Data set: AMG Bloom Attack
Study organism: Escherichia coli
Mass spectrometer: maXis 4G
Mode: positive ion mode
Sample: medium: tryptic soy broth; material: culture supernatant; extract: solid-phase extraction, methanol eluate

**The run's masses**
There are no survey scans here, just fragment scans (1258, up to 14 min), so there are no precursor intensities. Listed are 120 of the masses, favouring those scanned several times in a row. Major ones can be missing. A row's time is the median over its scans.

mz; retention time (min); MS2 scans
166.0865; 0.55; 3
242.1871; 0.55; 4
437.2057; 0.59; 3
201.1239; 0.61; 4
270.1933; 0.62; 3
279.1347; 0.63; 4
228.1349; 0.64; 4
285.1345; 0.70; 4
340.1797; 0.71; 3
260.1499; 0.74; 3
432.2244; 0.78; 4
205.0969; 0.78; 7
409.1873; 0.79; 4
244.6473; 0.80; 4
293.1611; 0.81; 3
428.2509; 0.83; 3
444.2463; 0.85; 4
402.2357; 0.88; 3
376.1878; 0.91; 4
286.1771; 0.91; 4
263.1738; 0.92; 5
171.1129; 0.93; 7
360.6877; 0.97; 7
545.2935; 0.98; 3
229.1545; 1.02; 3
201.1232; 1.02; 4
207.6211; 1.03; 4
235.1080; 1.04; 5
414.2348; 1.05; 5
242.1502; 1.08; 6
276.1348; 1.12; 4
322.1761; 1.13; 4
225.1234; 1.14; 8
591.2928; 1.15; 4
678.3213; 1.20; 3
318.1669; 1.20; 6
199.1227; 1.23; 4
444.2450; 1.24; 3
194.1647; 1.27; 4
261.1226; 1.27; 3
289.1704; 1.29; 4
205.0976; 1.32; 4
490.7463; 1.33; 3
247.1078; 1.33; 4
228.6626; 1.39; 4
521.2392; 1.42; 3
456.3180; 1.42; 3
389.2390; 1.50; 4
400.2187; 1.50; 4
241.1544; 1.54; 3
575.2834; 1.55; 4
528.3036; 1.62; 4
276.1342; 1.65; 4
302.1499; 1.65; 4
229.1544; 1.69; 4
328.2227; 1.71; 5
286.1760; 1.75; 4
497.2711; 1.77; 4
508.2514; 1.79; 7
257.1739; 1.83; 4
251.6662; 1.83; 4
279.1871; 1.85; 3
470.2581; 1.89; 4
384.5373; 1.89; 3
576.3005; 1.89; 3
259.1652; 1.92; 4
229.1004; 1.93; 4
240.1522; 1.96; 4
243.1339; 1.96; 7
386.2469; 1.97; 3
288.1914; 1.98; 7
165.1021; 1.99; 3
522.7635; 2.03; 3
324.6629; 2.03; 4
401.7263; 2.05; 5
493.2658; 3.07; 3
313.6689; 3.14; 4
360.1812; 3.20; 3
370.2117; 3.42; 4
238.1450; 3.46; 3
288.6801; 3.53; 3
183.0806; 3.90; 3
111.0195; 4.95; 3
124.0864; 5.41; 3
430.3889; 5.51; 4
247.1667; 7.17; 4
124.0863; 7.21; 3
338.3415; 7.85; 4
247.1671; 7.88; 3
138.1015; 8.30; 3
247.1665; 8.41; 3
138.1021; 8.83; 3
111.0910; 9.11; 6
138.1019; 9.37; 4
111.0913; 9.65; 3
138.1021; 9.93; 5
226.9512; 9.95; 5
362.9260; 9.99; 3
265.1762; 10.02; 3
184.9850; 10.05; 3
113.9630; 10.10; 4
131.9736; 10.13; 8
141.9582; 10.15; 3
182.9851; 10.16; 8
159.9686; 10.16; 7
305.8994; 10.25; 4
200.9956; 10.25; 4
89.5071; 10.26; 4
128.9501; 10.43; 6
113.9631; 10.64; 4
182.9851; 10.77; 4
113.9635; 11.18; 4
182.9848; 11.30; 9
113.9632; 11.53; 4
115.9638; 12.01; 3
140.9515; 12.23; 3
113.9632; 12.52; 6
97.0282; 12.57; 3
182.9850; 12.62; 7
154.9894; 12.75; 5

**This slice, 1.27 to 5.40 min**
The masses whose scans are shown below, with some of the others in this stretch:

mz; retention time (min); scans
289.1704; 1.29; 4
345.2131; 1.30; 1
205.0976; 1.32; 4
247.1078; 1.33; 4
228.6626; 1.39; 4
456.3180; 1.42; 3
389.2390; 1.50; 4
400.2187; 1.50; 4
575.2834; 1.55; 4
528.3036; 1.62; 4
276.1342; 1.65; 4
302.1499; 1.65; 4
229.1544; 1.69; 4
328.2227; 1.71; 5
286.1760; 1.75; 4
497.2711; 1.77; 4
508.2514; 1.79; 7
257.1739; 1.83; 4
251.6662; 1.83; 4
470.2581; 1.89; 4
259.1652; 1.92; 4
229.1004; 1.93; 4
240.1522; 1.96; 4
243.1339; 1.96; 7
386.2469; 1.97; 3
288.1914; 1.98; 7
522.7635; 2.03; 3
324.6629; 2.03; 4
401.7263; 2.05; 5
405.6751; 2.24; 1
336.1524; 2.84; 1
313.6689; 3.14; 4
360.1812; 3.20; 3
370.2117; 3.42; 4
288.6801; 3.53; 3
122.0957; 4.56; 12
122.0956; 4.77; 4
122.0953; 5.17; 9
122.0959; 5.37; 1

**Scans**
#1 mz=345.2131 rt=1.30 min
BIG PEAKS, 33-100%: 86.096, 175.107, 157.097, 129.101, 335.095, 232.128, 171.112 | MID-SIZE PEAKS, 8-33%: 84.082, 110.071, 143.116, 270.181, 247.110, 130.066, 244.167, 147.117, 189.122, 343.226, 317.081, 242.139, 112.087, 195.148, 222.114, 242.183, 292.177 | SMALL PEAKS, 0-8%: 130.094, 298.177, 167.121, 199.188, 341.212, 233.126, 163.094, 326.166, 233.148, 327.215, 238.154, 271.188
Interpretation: Best ion formula, uncertain: C15H29N4O5+. (p = 0.61).
Peaks:
m/z 84.082 C5H10N+
m/z 86.096 C5H12N+
m/z 110.071 C5H8N3+
m/z 112.087 C5H10N3+
m/z 129.101 C6H13N2O+
m/z 130.066 C9H8N+
m/z 143.116 C7H15N2O+
m/z 147.117 C11H15+
m/z 157.097 C7H13N2O2+
m/z 171.112 C8H15N2O2+
m/z 175.107 C7H15N2O3+
m/z 189.122 C8H17N2O3+
m/z 195.148 C11H19N2O+
m/z 222.114 C12H16NO3+
m/z 232.128 C9H18N3O4+
m/z 233.148 C10H21N2O4+
m/z 238.154 C12H20N3O2+
m/z 242.139 C12H20NO4+
m/z 270.181 C13H24N3O3+
m/z 298.177 C14H24N3O4+

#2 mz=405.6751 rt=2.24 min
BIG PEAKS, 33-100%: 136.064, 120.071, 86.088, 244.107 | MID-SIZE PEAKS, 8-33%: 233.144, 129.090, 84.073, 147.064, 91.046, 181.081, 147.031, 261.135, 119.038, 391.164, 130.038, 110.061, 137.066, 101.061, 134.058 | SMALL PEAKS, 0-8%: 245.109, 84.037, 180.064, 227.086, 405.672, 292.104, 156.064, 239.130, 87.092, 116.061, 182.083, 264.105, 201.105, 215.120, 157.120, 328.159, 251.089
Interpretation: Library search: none. No formula scored well. Low-mass fragments fit 110.061 C6H8NO+, 101.061 C5H9O2+.

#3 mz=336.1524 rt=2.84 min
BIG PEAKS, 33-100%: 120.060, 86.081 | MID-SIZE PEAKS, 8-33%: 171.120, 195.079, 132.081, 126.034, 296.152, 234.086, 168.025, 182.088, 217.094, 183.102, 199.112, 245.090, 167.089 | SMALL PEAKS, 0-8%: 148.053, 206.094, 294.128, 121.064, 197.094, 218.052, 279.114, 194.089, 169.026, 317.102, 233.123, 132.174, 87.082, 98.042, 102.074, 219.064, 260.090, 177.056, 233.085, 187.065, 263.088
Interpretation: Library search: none. No formula scored well. Losses from the precursor: C3H9NO2 to 245.090. Low-mass fragments fit 132.081 C9H10N+.

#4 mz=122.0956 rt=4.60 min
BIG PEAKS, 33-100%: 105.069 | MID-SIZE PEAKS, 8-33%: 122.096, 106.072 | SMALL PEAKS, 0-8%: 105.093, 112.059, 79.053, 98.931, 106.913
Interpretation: Ion formula C8H12N+; adduct and structure open. (p = 1.00).
Peaks:
m/z 105.069 C8H9+
m/z 122.096 C8H12N+ (precursor)

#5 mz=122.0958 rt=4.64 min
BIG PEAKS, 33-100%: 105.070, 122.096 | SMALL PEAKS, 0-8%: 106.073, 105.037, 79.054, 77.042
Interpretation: Ion formula C8H12N+; adduct and structure open. (p = 1.00). Class: Benzene and substituted derivatives.
Peaks:
m/z 105.070 C8H9+
m/z 122.096 C8H12N+ (precursor)

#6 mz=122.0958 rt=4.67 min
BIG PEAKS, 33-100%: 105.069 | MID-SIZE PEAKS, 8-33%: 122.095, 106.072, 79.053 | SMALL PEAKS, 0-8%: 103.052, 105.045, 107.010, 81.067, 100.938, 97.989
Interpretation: Ion formula C8H12N+; adduct and structure open. (p = 1.00).
Peaks:
m/z 79.053 C6H7+
m/z 105.069 C8H9+
m/z 122.095 C8H12N+ (precursor)

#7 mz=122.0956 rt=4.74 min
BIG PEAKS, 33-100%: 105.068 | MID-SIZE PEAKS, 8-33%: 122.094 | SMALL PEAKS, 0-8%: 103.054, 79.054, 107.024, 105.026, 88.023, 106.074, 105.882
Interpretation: Ion formula C8H12N+; adduct and structure open. (p = 1.00). Class: Benzene and substituted derivatives.
Peaks:
m/z 79.054 C6H7+
m/z 105.068 C8H9+

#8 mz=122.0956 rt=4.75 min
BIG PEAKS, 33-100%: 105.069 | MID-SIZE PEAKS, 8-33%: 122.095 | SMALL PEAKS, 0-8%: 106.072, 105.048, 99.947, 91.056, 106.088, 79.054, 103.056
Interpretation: Ion formula C8H12N+; adduct and structure open. (p = 1.00).
Peaks:
m/z 105.069 C8H9+
m/z 122.095 C8H12N+ (precursor)

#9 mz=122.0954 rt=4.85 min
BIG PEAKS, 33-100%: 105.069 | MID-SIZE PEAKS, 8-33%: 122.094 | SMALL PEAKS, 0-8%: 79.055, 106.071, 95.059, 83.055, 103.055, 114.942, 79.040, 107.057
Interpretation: Ion formula C8H12N+; adduct and structure open. (p = 1.00). Class: Benzene and substituted derivatives.
Peaks:
m/z 79.055 C6H7+
m/z 105.069 C8H9+

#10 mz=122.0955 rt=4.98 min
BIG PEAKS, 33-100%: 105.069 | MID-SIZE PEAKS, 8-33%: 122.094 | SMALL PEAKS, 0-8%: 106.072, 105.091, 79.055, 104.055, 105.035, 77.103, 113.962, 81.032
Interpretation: Ion formula C8H12N+; adduct and structure open. (p = 1.00).
Peaks:
m/z 105.069 C8H9+
m/z 122.094 C8H12N+ (precursor)

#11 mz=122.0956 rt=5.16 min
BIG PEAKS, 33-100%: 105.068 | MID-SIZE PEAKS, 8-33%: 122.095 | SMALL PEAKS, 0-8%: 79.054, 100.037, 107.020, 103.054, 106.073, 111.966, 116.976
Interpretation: Ion formula C8H12N+; adduct and structure open. (p = 1.00). Class: Benzene and substituted derivatives.
Peaks:
m/z 79.054 C6H7+
m/z 105.068 C8H9+
m/z 122.095 C8H12N+ (precursor)

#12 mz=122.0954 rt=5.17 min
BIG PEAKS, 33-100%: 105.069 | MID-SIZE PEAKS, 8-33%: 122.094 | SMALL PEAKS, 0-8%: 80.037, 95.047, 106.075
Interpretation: Ion formula C8H12N+; adduct and structure open. (p = 0.99). Class: Benzene and substituted derivatives.
Peaks:
m/z 105.069 C8H9+

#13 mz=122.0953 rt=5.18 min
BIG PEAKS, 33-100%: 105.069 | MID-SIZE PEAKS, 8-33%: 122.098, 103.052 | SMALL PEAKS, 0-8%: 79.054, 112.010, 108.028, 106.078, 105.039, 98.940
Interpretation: Ion formula C8H12N+; adduct and structure open. (p = 0.92).
Peaks:
m/z 79.054 C6H7+
m/z 105.069 C8H9+
m/z 122.098 C8H12N+ (precursor)

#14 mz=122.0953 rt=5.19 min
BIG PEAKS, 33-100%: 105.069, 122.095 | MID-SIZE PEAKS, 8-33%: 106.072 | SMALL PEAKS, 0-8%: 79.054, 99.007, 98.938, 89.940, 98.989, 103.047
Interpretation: Ion formula C8H12N+; adduct and structure open. (p = 1.00). Class: Benzene and substituted derivatives.
Peaks:
m/z 79.054 C6H7+
m/z 105.069 C8H9+
m/z 122.095 C8H12N+ (precursor)

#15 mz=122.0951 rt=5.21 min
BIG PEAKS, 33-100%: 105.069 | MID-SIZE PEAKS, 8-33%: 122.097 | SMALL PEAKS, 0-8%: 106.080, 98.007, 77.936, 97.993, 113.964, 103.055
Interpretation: Ion formula C8H12N+; adduct and structure open. (p = 0.92).
Peaks:
m/z 105.069 C8H9+
m/z 122.097 C8H12N+ (precursor)

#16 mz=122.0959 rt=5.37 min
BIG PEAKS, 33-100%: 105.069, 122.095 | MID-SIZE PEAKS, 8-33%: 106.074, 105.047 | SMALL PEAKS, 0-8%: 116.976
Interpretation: Ion formula C8H12N+; adduct and structure open. (p = 0.96).
Peaks:
m/z 105.069 C8H9+
m/z 122.095 C8H12N+ (precursor)

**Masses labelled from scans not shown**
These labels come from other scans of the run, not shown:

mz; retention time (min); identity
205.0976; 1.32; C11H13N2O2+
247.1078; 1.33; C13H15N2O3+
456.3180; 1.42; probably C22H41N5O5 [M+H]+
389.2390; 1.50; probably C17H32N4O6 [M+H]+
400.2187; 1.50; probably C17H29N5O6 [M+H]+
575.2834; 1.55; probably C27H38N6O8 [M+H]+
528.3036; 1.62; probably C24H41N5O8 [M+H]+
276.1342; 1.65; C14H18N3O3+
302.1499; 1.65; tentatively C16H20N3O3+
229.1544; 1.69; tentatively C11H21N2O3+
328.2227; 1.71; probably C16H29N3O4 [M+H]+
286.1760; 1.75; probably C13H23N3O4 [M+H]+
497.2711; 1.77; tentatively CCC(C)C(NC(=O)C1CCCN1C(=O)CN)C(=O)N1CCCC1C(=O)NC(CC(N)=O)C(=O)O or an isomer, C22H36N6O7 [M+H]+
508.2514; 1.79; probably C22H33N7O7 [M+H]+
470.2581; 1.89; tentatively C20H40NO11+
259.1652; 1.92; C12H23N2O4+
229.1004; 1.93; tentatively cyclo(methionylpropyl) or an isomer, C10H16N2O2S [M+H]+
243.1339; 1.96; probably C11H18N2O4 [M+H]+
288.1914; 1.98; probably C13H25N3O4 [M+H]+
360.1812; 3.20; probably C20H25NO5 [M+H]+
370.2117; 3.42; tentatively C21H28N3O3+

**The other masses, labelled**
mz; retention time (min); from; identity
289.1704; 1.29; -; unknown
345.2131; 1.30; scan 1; tentatively C15H29N4O5+
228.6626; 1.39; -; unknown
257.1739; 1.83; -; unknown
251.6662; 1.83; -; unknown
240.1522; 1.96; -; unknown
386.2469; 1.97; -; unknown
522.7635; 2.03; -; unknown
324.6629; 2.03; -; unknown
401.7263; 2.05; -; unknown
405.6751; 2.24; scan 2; unknown
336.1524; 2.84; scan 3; unknown
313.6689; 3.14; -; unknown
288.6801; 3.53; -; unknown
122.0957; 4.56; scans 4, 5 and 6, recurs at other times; C8H12N+ (perhaps background, or a peak's tail)
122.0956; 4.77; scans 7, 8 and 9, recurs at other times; C8H12N+ (perhaps background, or a peak's tail)
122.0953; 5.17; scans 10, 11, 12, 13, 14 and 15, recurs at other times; C8H12N+ (perhaps background, or a peak's tail)
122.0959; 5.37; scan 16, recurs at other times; C8H12N+ (perhaps background, or a peak's tail)